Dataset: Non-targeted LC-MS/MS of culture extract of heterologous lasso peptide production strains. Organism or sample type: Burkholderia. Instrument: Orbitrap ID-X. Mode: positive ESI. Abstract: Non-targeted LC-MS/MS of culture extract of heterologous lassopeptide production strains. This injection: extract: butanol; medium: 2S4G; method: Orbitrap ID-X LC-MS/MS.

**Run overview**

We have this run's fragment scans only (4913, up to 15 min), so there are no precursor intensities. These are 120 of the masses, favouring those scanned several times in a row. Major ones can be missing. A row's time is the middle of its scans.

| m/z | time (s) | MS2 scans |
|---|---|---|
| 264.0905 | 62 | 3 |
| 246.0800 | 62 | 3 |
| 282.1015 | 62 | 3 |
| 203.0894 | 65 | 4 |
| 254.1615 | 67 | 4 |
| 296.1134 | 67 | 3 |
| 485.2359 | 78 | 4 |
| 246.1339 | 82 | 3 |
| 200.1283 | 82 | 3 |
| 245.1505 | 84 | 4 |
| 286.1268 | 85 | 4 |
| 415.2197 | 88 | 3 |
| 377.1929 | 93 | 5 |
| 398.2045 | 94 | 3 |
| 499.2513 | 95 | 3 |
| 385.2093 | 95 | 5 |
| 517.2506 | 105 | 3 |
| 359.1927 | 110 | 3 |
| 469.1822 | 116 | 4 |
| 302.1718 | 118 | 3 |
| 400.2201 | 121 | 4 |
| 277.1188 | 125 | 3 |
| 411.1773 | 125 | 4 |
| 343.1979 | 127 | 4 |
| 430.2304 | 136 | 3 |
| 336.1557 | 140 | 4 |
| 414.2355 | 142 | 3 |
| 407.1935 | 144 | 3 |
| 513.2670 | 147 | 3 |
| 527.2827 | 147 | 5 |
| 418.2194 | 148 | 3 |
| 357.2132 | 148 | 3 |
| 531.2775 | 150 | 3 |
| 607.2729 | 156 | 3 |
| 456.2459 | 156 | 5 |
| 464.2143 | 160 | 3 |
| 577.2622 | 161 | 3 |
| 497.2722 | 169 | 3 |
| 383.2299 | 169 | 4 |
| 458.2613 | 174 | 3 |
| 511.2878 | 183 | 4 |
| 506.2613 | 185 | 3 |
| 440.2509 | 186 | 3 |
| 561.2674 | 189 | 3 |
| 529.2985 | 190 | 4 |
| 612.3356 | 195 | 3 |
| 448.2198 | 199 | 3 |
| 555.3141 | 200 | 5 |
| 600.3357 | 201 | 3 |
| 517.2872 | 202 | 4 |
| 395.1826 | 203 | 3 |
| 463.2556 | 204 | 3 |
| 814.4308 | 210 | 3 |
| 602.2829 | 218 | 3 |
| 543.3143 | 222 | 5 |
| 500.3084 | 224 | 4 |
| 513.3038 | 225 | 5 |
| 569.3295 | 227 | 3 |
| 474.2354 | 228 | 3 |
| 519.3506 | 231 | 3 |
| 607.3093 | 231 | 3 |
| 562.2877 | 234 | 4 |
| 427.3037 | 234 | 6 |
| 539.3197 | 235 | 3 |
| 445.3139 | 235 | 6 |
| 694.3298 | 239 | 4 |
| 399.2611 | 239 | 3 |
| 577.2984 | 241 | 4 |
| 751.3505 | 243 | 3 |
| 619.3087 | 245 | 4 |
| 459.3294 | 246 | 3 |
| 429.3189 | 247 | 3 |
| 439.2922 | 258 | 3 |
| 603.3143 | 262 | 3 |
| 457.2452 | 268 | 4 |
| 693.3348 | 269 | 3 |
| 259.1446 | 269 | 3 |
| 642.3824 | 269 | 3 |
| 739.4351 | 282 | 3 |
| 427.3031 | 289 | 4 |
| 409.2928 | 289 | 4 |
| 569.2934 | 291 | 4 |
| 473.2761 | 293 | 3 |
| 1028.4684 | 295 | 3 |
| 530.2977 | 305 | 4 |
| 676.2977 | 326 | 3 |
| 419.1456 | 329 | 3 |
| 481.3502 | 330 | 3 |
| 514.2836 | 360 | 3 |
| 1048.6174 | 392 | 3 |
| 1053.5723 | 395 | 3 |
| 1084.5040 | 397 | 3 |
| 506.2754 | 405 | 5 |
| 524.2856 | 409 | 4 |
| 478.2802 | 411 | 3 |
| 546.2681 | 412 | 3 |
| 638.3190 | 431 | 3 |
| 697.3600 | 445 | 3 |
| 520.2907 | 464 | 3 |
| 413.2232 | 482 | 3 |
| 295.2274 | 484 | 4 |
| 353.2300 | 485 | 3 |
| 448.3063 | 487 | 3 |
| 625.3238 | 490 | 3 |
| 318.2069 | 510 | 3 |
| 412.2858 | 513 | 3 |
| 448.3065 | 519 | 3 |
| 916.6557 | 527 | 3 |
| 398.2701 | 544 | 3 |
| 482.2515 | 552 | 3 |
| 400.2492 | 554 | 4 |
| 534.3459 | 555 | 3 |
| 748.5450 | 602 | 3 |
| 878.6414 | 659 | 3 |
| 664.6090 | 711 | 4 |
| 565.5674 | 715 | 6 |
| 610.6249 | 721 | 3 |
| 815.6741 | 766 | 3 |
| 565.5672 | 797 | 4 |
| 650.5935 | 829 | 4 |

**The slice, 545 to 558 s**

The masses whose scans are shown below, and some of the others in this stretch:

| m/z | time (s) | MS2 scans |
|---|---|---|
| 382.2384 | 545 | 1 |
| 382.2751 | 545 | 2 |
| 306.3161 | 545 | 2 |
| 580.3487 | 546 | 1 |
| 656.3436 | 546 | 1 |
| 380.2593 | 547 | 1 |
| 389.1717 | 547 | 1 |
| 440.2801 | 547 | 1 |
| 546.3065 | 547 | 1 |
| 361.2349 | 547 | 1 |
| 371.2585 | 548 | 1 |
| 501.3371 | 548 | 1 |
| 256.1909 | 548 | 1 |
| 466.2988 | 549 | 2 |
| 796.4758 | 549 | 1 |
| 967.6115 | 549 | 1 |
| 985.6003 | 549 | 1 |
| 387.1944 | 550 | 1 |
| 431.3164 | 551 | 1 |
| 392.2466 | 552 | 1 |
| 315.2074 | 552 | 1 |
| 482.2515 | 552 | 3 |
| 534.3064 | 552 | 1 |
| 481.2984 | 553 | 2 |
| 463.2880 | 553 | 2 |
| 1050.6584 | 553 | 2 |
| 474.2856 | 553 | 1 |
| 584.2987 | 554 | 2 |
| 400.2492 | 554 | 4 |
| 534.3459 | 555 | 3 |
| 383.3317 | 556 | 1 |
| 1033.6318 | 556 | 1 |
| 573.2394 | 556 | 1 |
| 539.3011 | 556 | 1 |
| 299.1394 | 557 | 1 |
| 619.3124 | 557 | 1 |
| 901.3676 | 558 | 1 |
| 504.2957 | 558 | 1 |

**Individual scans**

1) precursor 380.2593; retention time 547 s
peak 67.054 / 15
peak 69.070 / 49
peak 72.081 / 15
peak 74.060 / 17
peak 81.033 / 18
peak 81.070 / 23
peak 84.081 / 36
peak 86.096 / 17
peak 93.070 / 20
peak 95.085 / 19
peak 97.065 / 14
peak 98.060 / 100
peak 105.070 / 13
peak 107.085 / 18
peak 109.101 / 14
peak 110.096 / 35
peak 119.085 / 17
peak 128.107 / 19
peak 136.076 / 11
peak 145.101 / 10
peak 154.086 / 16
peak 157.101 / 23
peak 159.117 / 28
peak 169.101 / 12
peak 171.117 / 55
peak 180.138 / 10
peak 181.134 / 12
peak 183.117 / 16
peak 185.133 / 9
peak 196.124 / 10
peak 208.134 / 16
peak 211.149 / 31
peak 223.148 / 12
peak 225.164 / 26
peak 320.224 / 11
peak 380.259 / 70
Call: Best ion formula, uncertain: C25H34NO2+. Possibly formed in the source.
Fragment ions: 380.259 = precursor; 225.164 = C17H21+; 223.148 = C17H19+; 211.149 = C16H19+; 208.134 = C12H18NO2+; 185.133 = C14H17+; 183.117 = C14H15+; 180.138 = C11H18NO+; 171.117 = C13H15+; 169.101 = C13H13+; 159.117 = C12H15+; 157.101 = C12H13+; 154.086 = C8H12NO2+; 145.101 = C11H13+; 136.076 = C8H10NO+; 128.107 = C7H14NO+; 119.085 = C9H11+; 110.096 = C7H12N+; 109.101 = C8H13+; 107.085 = C8H11+; 105.070 = C8H9+; 98.060 = C5H8NO+; 97.065 = C6H9O+; 95.085 = C7H11+; 93.070 = C7H9+; 86.096 = C5H12N+; 84.081 = C5H10N+; 81.070 = C6H9+; 81.033 = C5H5O+; 74.060 = C3H8NO+; 72.081 = C4H10N+; 69.070 = C5H9+; 67.054 = C5H7+

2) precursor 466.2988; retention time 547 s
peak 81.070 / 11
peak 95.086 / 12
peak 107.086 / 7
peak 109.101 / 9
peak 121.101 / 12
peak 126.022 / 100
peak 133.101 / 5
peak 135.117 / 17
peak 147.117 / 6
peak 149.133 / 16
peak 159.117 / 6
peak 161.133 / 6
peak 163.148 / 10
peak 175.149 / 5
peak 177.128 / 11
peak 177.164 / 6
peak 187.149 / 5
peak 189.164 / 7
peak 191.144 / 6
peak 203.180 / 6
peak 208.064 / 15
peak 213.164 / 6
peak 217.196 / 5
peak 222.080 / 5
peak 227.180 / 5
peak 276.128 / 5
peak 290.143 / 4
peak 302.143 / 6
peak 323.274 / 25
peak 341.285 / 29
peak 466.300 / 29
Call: Ion formula C26H44NO4S+; adduct and structure open.
Fragment ions: 466.300 = precursor; 341.285 = C24H37O+; 323.274 = C24H35+; 302.143 = C14H24NO4S+; 290.143 = C13H24NO4S+; 276.128 = C12H22NO4S+; 227.180 = C17H23+; 222.080 = C8H16NO4S+; 217.196 = C16H25+; 213.164 = C16H21+; 208.064 = C7H14NO4S+; 203.180 = C15H23+; 191.144 = C13H19O+; 189.164 = C14H21+; 187.149 = C14H19+; 177.164 = C13H21+; 177.128 = C12H17O+; 175.149 = C13H19+; 163.148 = C12H19+; 161.133 = C12H17+; 159.117 = C12H15+; 149.133 = C11H17+; 147.117 = C11H15+; 135.117 = C10H15+; 133.101 = C10H13+; 126.022 = C2H8NO3S+; 121.101 = C9H13+; 109.101 = C8H13+; 107.086 = C8H11+; 95.086 = C7H11+; 81.070 = C6H9+

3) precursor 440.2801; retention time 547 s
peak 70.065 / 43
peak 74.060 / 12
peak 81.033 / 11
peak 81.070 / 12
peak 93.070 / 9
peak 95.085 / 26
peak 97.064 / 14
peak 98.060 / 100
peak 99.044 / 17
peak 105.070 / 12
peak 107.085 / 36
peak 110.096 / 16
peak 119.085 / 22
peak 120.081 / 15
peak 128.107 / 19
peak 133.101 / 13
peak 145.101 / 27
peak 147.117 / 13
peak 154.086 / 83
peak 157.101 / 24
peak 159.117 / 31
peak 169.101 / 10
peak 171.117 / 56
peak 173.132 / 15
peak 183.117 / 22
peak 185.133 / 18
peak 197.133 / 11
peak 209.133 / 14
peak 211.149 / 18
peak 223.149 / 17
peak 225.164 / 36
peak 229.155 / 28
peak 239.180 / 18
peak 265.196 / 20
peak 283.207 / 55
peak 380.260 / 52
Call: Ion formula C27H38NO4+; adduct and structure open.
Fragment ions: 283.207 = C20H27O+; 265.196 = C20H25+; 239.180 = C18H23+; 225.164 = C17H21+; 223.149 = C17H19+; 211.149 = C16H19+; 209.133 = C16H17+; 197.133 = C15H17+; 185.133 = C14H17+; 183.117 = C14H15+; 173.132 = C13H17+; 171.117 = C13H15+; 169.101 = C13H13+; 159.117 = C12H15+; 157.101 = C12H13+; 154.086 = C8H12NO2+; 147.117 = C11H15+; 145.101 = C11H13+; 133.101 = C10H13+; 128.107 = C7H14NO+; 120.081 = C8H10N+; 119.085 = C9H11+; 110.096 = C7H12N+; 107.085 = C8H11+; 105.070 = C8H9+; 99.044 = C5H7O2+; 98.060 = C5H8NO+; 97.064 = C6H9O+; 95.085 = C7H11+; 93.070 = C7H9+; 81.070 = C6H9+; 81.033 = C5H5O+; 74.060 = C3H8NO+; 70.065 = C4H8N+

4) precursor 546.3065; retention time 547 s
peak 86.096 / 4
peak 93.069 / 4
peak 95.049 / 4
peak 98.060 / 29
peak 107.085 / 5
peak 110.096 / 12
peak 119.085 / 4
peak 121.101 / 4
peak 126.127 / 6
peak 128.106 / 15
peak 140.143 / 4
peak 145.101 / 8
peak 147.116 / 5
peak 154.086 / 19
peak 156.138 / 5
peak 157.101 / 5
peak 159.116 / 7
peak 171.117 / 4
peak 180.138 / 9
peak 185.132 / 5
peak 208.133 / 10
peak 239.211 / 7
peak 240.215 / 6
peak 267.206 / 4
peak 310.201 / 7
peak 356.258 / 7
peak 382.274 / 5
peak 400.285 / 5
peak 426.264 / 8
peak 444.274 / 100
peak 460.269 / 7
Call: Ion formula C30H44NO8+; adduct and structure open.
Fragment ions: 460.269 = C26H38NO6+ loss of C4H6O2; 444.274 = C26H38NO5+; 426.264 = C26H36NO4+; 400.285 = C25H38NO3+; 382.274 = C25H36NO2+; 356.258 = C23H34NO2+; 310.201 = C17H28NO4+; 208.133 = C12H18NO2+; 185.132 = C14H17+; 180.138 = C11H18NO+; 171.117 = C13H15+; 159.116 = C12H15+; 157.101 = C12H13+; 156.138 = C9H18NO+; 154.086 = C8H12NO2+; 147.116 = C11H15+; 145.101 = C11H13+; 140.143 = C9H18N+; 128.106 = C7H14NO+; 126.127 = C8H16N+; 121.101 = C9H13+; 119.085 = C9H11+; 110.096 = C7H12N+; 107.085 = C8H11+; 98.060 = C5H8NO+; 95.049 = C6H7O+; 93.069 = C7H9+; 86.096 = C5H12N+

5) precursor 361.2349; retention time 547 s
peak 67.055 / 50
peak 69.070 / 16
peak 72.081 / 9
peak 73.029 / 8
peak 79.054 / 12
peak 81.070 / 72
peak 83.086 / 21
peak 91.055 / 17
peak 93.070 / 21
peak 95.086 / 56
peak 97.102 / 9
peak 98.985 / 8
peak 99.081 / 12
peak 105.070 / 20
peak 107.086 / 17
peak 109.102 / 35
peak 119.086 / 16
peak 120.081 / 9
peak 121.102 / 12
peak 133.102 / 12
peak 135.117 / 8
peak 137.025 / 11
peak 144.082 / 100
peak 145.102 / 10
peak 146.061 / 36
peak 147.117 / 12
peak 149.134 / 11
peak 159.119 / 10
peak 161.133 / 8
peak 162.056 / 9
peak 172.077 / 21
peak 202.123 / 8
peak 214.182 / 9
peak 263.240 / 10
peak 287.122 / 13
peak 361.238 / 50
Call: Low-mass fragments fit 147.117 C11H15+, 135.117 C10H15+, 121.102 C9H13+, 120.081 C8H10N+, 119.086 C9H11+, 109.102 C8H13+, 105.070 C8H9+, 99.081 C6H11O+, 97.102 C7H13+, 95.086 C7H11+, 93.070 C7H9+, 91.055 C7H7+, 83.086 C6H11+, 81.070 C6H9+, 79.054 C6H7+, 73.029 C3H5O2+, 72.081 C4H10N+, 69.070 C5H9+, 67.055 C5H7+.

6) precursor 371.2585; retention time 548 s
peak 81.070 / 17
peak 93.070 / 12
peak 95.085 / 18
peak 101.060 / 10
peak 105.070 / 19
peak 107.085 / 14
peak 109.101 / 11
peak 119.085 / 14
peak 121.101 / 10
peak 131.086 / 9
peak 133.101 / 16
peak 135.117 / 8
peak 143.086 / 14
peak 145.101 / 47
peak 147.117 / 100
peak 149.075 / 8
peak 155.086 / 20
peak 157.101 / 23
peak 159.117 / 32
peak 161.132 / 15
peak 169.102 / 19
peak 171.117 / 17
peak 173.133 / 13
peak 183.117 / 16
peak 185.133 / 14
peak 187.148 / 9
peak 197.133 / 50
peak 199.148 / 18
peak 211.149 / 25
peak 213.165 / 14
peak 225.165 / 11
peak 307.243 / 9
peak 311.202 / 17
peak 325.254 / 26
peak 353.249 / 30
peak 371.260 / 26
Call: Ion formula C24H35O3+; adduct and structure open.
Fragment ions: 371.260 = precursor; 353.249 = C24H33O2+ loss of H2O; 325.254 = C23H33O+ loss of CH2O2; 311.202 = C21H27O2+ loss of C3H8O; 307.243 = C23H31+ loss of CH2O2 + H2O; 225.165 = C17H21+; 213.165 = C16H21+; 211.149 = C16H19+; 199.148 = C15H19+; 197.133 = C15H17+; 187.148 = C14H19+; 185.133 = C14H17+; 183.117 = C14H15+; 173.133 = C13H17+; 171.117 = C13H15+; 169.102 = C13H13+; 161.132 = C12H17+; 159.117 = C12H15+; 157.101 = C12H13+; 155.086 = C12H11+; 147.117 = C11H15+; 145.101 = C11H13+; 143.086 = C11H11+; 135.117 = C10H15+; 133.101 = C10H13+; 131.086 = C10H11+; 121.101 = C9H13+; 119.085 = C9H11+; 109.101 = C8H13+; 107.085 = C8H11+; 105.070 = C8H9+; 101.060 = C5H9O2+; 95.085 = C7H11+; 93.070 = C7H9+; 81.070 = C6H9+

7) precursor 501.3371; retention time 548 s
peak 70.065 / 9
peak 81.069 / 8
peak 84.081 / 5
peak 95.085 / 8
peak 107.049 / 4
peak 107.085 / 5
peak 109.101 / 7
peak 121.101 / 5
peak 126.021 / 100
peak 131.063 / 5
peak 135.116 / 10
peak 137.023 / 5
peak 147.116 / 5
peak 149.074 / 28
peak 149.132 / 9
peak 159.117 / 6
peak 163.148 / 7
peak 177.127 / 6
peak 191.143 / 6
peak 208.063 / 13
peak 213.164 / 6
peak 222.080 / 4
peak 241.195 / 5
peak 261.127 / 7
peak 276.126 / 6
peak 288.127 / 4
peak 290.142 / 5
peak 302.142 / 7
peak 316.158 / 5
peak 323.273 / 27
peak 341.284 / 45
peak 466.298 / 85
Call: Taurolithocholic acid, CC(CCC(=O)NCCS(=O)(=O)O)C1CCC2C3CCC4CC(O)CCC4(C)C3CCC12C or a close isomer (C26H45NO5S, [M+NH4]+). Likely class: Steroids and steroid derivatives.
Fragment ions: 466.298 = C26H44NO4S+ loss of H2O + NH3; 341.284 = C24H37O+; 323.273 = C24H35+; 316.158 = C15H26NO4S+; 302.142 = C14H24NO4S+; 290.142 = C13H24NO4S+; 288.127 = C13H22NO4S+; 276.126 = C12H22NO4S+; 241.195 = C18H25+; 222.080 = C8H16NO4S+; 213.164 = C16H21+; 208.063 = C7H14NO4S+; 191.143 = C13H19O+; 177.127 = C12H17O+; 163.148 = C12H19+; 159.117 = C12H15+; 149.132 = C11H17+; 149.074 = C5H13N2OS+; 147.116 = C11H15+; 137.023 = C7H5O3+; 135.116 = C10H15+; 131.063 = C5H11N2S+; 126.021 = C2H8NO3S+; 121.101 = C9H13+; 109.101 = C8H13+; 107.085 = C8H11+; 107.049 = C7H7O+; 95.085 = C7H11+; 84.081 = C5H10N+; 81.069 = C6H9+; 70.065 = C4H8N+
Possible structures for C26H45NO5S [M+NH4]+ (probability): Taurolithocholic acid, CC(CCC(=O)NCCS(=O)(=O)O)C1CCC2C3CCC4CC(O)CCC4(C)C3CCC12C, p=41%; CC(CCC(=O)NCCS(=O)(=O)O)C1CCC2C3CCC4CC(O)CCC4(C)C3CC(C)C12, p=3%; something else, p=56%

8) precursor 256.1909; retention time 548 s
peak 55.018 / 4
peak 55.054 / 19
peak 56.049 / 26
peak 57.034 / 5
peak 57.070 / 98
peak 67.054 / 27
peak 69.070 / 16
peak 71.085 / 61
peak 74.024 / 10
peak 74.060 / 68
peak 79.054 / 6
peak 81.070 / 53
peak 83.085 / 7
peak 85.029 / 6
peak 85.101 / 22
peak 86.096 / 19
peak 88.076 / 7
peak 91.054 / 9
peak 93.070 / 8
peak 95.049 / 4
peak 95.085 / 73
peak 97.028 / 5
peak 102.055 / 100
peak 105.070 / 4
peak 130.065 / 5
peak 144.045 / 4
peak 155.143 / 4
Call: Likely formula C14H25NO3 ([M+H]+, ion C14H26NO3+).
Fragment ions: 155.143 = C10H19O+; 130.065 = C9H8N+; 105.070 = C8H9+; 102.055 = C4H8NO2+; 97.028 = C5H5O2+; 95.085 = C7H11+; 95.049 = C6H7O+; 93.070 = C7H9+; 91.054 = C7H7+; 88.076 = C4H10NO+; 86.096 = C5H12N+; 85.101 = C6H13+; 85.029 = C4H5O2+; 83.085 = C6H11+; 81.070 = C6H9+; 79.054 = C6H7+; 74.060 = C3H8NO+; 74.024 = C2H4NO2+; 71.085 = C5H11+; 69.070 = C5H9+; 67.054 = C5H7+; 57.070 = C4H9+; 57.034 = C3H5O+; 56.049 = C3H6N+; 55.054 = C4H7+; 55.018 = C3H3O+

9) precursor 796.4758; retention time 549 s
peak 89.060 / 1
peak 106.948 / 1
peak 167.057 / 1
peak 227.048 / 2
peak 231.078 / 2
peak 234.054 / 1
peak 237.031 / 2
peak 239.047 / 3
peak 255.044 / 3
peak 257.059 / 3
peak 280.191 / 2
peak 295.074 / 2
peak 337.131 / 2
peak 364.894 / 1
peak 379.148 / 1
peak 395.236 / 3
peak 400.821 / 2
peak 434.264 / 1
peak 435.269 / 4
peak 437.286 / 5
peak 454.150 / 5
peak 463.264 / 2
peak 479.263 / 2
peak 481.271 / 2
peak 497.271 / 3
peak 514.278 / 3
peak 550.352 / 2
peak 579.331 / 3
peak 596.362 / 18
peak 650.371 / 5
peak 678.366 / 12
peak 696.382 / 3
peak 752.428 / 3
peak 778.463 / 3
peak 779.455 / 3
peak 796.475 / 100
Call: Precursor loses H2O to 778.463. Low-mass fragments fit 89.060 C4H9O2+.

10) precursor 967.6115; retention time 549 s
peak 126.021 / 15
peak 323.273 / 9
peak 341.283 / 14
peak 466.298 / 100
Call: Ion formula C52H91N2O10S2+; adduct and structure open.
Fragment ions: 466.298 = C26H44NO4S+; 341.283 = C24H37O+; 323.273 = C24H35+; 126.021 = C2H8NO3S+

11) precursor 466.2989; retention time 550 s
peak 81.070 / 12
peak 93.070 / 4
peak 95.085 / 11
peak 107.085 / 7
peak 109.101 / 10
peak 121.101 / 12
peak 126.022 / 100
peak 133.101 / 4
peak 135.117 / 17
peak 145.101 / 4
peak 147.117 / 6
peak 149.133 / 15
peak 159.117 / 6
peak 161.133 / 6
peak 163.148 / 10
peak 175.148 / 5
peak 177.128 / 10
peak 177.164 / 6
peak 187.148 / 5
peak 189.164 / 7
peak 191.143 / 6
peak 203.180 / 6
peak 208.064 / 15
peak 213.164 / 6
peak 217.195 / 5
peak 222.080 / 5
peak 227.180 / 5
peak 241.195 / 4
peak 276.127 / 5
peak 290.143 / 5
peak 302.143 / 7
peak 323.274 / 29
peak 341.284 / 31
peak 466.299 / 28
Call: Comes out with scan 7, and together they fit one molecule, C26H45NO5S, as [M+NH4]+ there and [M+H-H2O]+ here. That would make the ion C26H44NO4S+.
Fragment ions: 466.299 = precursor; 341.284 = C24H37O+; 323.274 = C24H35+; 302.143 = C14H24NO4S+; 290.143 = C13H24NO4S+; 276.127 = C12H22NO4S+; 241.195 = C18H25+; 227.180 = C17H23+; 222.080 = C8H16NO4S+; 217.195 = C16H25+; 213.164 = C16H21+; 208.064 = C7H14NO4S+; 203.180 = C15H23+; 191.143 = C13H19O+; 189.164 = C14H21+; 187.148 = C14H19+; 177.164 = C13H21+; 177.128 = C12H17O+; 175.148 = C13H19+; 163.148 = C12H19+; 161.133 = C12H17+; 159.117 = C12H15+; 149.133 = C11H17+; 147.117 = C11H15+; 145.101 = C11H13+; 135.117 = C10H15+; 133.101 = C10H13+; 126.022 = C2H8NO3S+; 121.101 = C9H13+; 109.101 = C8H13+; 107.085 = C8H11+; 95.085 = C7H11+; 93.070 = C7H9+; 81.070 = C6H9+

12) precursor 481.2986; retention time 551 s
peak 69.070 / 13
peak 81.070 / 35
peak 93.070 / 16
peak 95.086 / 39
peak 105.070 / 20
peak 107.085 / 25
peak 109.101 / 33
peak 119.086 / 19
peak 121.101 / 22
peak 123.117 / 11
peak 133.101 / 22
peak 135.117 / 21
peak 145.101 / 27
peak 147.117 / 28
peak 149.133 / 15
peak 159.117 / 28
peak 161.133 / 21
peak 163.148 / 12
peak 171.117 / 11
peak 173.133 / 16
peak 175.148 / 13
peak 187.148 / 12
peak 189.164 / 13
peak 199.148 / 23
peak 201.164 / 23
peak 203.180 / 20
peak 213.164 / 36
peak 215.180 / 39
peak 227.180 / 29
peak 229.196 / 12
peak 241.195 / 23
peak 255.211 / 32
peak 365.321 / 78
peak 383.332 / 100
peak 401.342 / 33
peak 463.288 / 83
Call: Ion formula C27H45O5S+; adduct and structure open.
Fragment ions: 463.288 = C27H43O4S+ loss of H2O; 401.342 = C27H45O2+ loss of SO3; 383.332 = C27H43O+ loss of H2O4S; 255.211 = C19H27+; 241.195 = C18H25+; 229.196 = C17H25+; 227.180 = C17H23+; 215.180 = C16H23+; 213.164 = C16H21+; 203.180 = C15H23+; 201.164 = C15H21+; 199.148 = C15H19+; 189.164 = C14H21+; 187.148 = C14H19+; 175.148 = C13H19+; 173.133 = C13H17+; 171.117 = C13H15+; 163.148 = C12H19+; 161.133 = C12H17+; 159.117 = C12H15+; 149.133 = C11H17+; 147.117 = C11H15+; 145.101 = C11H13+; 135.117 = C10H15+; 133.101 = C10H13+; 123.117 = C9H15+; 121.101 = C9H13+; 119.086 = C9H11+; 109.101 = C8H13+; 107.085 = C8H11+; 105.070 = C8H9+; 95.086 = C7H11+; 93.070 = C7H9+; 81.070 = C6H9+; 69.070 = C5H9+

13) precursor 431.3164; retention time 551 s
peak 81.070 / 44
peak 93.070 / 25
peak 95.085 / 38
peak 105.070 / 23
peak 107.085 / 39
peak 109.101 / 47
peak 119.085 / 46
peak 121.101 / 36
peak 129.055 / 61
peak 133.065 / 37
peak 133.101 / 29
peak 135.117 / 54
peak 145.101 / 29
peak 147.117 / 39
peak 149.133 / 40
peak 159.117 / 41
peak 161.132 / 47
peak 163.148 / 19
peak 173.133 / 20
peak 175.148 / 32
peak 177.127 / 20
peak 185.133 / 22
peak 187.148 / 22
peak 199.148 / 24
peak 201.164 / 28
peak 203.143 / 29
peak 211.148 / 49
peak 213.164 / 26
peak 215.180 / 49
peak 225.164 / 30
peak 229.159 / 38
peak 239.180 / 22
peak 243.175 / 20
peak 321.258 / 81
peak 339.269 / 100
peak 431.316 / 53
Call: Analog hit: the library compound | CCOC(=O)CCC(C)C1CCC2C3CCC4CC(O)CCC4(C)C3CC(O)C12C | [M+H-H2O]+ | delta +27.9949 | +CO. Ion formula C27H43O4+. The scaffold is a hypothesis.
Fragment ions: 431.316 = precursor; 339.269 = C24H35O+ loss of C3H8O3; 321.258 = C24H33+; 243.175 = C17H23O+; 229.159 = C16H21O+; 215.180 = C16H23+; 211.148 = C16H19+; 203.143 = C14H19O+; 201.164 = C15H21+; 187.148 = C14H19+; 185.133 = C14H17+; 177.127 = C12H17O+; 175.148 = C13H19+; 173.133 = C13H17+; 163.148 = C12H19+; 161.132 = C12H17+; 159.117 = C12H15+; 149.133 = C11H17+; 147.117 = C11H15+; 145.101 = C11H13+; 135.117 = C10H15+; 133.101 = C10H13+; 133.065 = C9H9O+; 129.055 = C6H9O3+; 121.101 = C9H13+; 119.085 = C9H11+; 109.101 = C8H13+; 107.085 = C8H11+; 105.070 = C8H9+; 95.085 = C7H11+; 93.070 = C7H9+; 81.070 = C6H9+

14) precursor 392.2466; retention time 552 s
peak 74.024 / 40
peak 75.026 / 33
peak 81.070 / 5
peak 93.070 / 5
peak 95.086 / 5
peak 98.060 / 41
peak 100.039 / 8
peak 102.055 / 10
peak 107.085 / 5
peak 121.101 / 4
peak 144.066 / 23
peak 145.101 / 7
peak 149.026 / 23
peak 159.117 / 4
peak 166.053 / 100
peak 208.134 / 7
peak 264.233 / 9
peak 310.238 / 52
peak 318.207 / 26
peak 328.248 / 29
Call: Likely formula C19H37NO5S ([M+H]+, ion C19H38NO5S+).
Fragment ions: 328.248 = C18H34NO4+ loss of CH4OS; 310.238 = C18H32NO3+; 264.233 = C17H30NO+; 208.134 = C12H18NO2+; 166.053 = C5H12NO3S+; 159.117 = C12H15+; 149.026 = C5H9O3S+; 145.101 = C11H13+; 144.066 = C6H10NO3+; 121.101 = C9H13+; 107.085 = C8H11+; 102.055 = C4H8NO2+; 100.039 = C4H6NO2+; 98.060 = C5H8NO+; 95.086 = C7H11+; 93.070 = C7H9+; 81.070 = C6H9+; 75.026 = C3H7S+; 74.024 = C2H4NO2+
Possible structures for C19H37NO5S [M+H]+ (probability): CCCCCCCCCCCC(O)CC(=O)NC(CCS(C)=O)C(=O)O (in silico), p=21%; something else, p=79%

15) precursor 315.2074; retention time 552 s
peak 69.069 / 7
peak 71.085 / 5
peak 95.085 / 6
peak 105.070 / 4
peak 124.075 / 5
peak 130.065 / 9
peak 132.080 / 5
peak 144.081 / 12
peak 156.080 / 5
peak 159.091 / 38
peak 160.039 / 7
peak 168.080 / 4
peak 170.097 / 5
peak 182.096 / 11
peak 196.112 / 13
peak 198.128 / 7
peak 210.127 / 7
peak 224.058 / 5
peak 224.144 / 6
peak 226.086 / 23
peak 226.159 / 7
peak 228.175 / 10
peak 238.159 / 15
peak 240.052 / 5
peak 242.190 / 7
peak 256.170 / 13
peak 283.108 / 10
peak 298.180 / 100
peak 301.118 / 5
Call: Likely formula C19H26N2O2 ([M+H]+, ion C19H27N2O2+).
Fragment ions: 298.180 = C19H24NO2+ loss of NH3; 256.170 = C17H22NO+ loss of C2H5NO; 242.190 = C17H24N+ loss of C2H3NO2; 238.159 = C17H20N+ loss of C2H7NO2; 228.175 = C16H22N+ loss of C3H5NO2; 226.159 = C16H20N+ loss of C3H7NO2; 224.144 = C16H18N+ loss of C3H9NO2; 210.127 = C15H16N+; 198.128 = C14H16N+; 196.112 = C14H14N+; 182.096 = C13H12N+; 170.097 = C12H12N+; 168.080 = C12H10N+; 160.039 = C9H6NO2+; 159.091 = C10H11N2+; 156.080 = C11H10N+; 144.081 = C10H10N+; 132.080 = C9H10N+; 130.065 = C9H8N+; 124.075 = C7H10NO+; 105.070 = C8H9+; 95.085 = C7H11+; 71.085 = C5H11+; 69.069 = C5H9+

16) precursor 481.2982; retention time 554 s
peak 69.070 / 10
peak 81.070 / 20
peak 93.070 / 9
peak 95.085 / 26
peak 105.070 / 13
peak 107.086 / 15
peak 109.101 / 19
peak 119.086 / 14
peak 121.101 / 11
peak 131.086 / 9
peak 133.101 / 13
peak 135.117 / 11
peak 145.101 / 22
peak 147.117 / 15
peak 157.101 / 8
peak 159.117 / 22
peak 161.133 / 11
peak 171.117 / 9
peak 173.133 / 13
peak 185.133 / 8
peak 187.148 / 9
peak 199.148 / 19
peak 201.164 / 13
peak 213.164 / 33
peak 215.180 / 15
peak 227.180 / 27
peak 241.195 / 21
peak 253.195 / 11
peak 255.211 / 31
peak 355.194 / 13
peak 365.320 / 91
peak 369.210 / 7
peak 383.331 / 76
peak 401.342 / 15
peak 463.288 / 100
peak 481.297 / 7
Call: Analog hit: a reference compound | CC(CCCC(C)(O)COS(=O)(=O)O)C1CCC2C3C(O)CC4CC(O)CCC4(C)C3CC(O)C12C | [M+H-2H2O]+ | delta -15.9949 | -O. Ion formula C27H45O5S+. Treat the relationship as a lead only.
Fragment ions: 481.297 = precursor; 463.288 = C27H43O4S+ loss of H2O; 401.342 = C27H45O2+ loss of SO3; 383.331 = C27H43O+ loss of H2O4S; 255.211 = C19H27+; 253.195 = C19H25+; 241.195 = C18H25+; 227.180 = C17H23+; 215.180 = C16H23+; 213.164 = C16H21+; 201.164 = C15H21+; 199.148 = C15H19+; 187.148 = C14H19+; 185.133 = C14H17+; 173.133 = C13H17+; 171.117 = C13H15+; 161.133 = C12H17+; 159.117 = C12H15+; 157.101 = C12H13+; 147.117 = C11H15+; 145.101 = C11H13+; 135.117 = C10H15+; 133.101 = C10H13+; 131.086 = C10H11+; 121.101 = C9H13+; 119.086 = C9H11+; 109.101 = C8H13+; 107.086 = C8H11+; 105.070 = C8H9+

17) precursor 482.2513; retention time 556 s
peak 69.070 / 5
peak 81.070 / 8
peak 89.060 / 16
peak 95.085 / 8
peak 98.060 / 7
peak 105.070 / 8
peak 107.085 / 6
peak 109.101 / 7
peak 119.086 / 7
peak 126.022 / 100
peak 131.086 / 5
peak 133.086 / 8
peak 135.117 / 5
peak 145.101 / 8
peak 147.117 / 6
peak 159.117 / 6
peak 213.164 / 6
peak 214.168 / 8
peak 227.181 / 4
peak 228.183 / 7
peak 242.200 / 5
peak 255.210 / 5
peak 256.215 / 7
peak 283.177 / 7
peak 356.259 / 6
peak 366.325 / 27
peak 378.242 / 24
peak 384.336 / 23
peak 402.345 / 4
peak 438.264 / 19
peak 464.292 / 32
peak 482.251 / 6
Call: Ion formula C26H37NNaO6+; adduct and structure open. A better scan would help confirm this. Much of the strong signal is not assigned to this ion.

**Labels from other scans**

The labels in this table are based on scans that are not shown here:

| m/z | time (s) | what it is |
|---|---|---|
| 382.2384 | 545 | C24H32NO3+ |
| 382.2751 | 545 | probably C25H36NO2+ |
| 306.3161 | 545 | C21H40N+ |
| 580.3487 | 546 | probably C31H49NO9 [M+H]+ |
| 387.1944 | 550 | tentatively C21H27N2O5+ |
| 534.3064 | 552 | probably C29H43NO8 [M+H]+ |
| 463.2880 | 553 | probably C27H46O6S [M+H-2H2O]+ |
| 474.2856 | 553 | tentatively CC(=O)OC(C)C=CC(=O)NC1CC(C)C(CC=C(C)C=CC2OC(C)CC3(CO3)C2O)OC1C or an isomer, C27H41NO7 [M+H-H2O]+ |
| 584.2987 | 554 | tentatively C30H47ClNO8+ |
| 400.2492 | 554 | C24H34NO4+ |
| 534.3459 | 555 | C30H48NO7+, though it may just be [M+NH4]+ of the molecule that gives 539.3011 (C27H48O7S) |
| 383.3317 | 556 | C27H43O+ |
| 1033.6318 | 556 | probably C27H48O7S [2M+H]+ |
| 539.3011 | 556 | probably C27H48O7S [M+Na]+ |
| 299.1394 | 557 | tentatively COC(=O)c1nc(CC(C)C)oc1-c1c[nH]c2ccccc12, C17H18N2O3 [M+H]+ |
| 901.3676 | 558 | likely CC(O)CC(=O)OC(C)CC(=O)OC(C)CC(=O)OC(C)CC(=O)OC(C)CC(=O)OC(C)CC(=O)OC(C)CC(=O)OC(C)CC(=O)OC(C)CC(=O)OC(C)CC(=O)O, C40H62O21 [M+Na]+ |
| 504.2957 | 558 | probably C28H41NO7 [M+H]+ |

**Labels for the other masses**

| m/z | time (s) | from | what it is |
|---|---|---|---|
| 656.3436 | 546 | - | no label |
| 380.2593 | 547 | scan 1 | tentatively C25H34NO2+ |
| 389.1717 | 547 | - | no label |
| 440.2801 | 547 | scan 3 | C27H38NO4+ |
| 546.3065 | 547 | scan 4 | C30H44NO8+ |
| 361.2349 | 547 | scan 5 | no label |
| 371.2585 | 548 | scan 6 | C24H35O3+ |
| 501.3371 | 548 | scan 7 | Taurolithocholic acid or an isomer, C26H45NO5S [M+NH4]+ |
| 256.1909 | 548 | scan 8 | probably C14H25NO3 [M+H]+ |
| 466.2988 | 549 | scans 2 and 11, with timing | probably [M+H-H2O]+ of the molecule that gives 501.3371 (Taurolithocholic acid or an isomer) |
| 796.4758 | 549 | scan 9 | no label |
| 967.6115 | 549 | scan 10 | C52H91N2O10S2+ |
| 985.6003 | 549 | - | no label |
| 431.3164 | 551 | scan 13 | C27H43O4+ |
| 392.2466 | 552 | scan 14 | probably C19H37NO5S [M+H]+ |
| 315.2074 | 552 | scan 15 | probably C19H26N2O2 [M+H]+ |
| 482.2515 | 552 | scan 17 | probably C26H37NNaO6+ (the spectrum may be mixed) |
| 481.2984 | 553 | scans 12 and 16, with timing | probably [M+H-2H2O]+ of the molecule that gives 1033.6318 (C27H48O7S) |
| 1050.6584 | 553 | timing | probably [2M+NH4]+ of the molecule that gives 1033.6318 (C27H48O7S) |
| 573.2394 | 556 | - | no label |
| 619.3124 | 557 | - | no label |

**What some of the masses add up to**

- At 548 s, 2 masses probably come from one molecule, Taurolithocholic acid or an isomer (C26H45NO5S): 501.3371 [M+NH4]+ and 466.2988 [M+H-H2O]+.
- At 556 s, 3 masses probably come from one molecule, C27H48O7S: 1033.6318 [2M+H]+, 481.2984 [M+H-2H2O]+ and 1050.6584 [2M+NH4]+.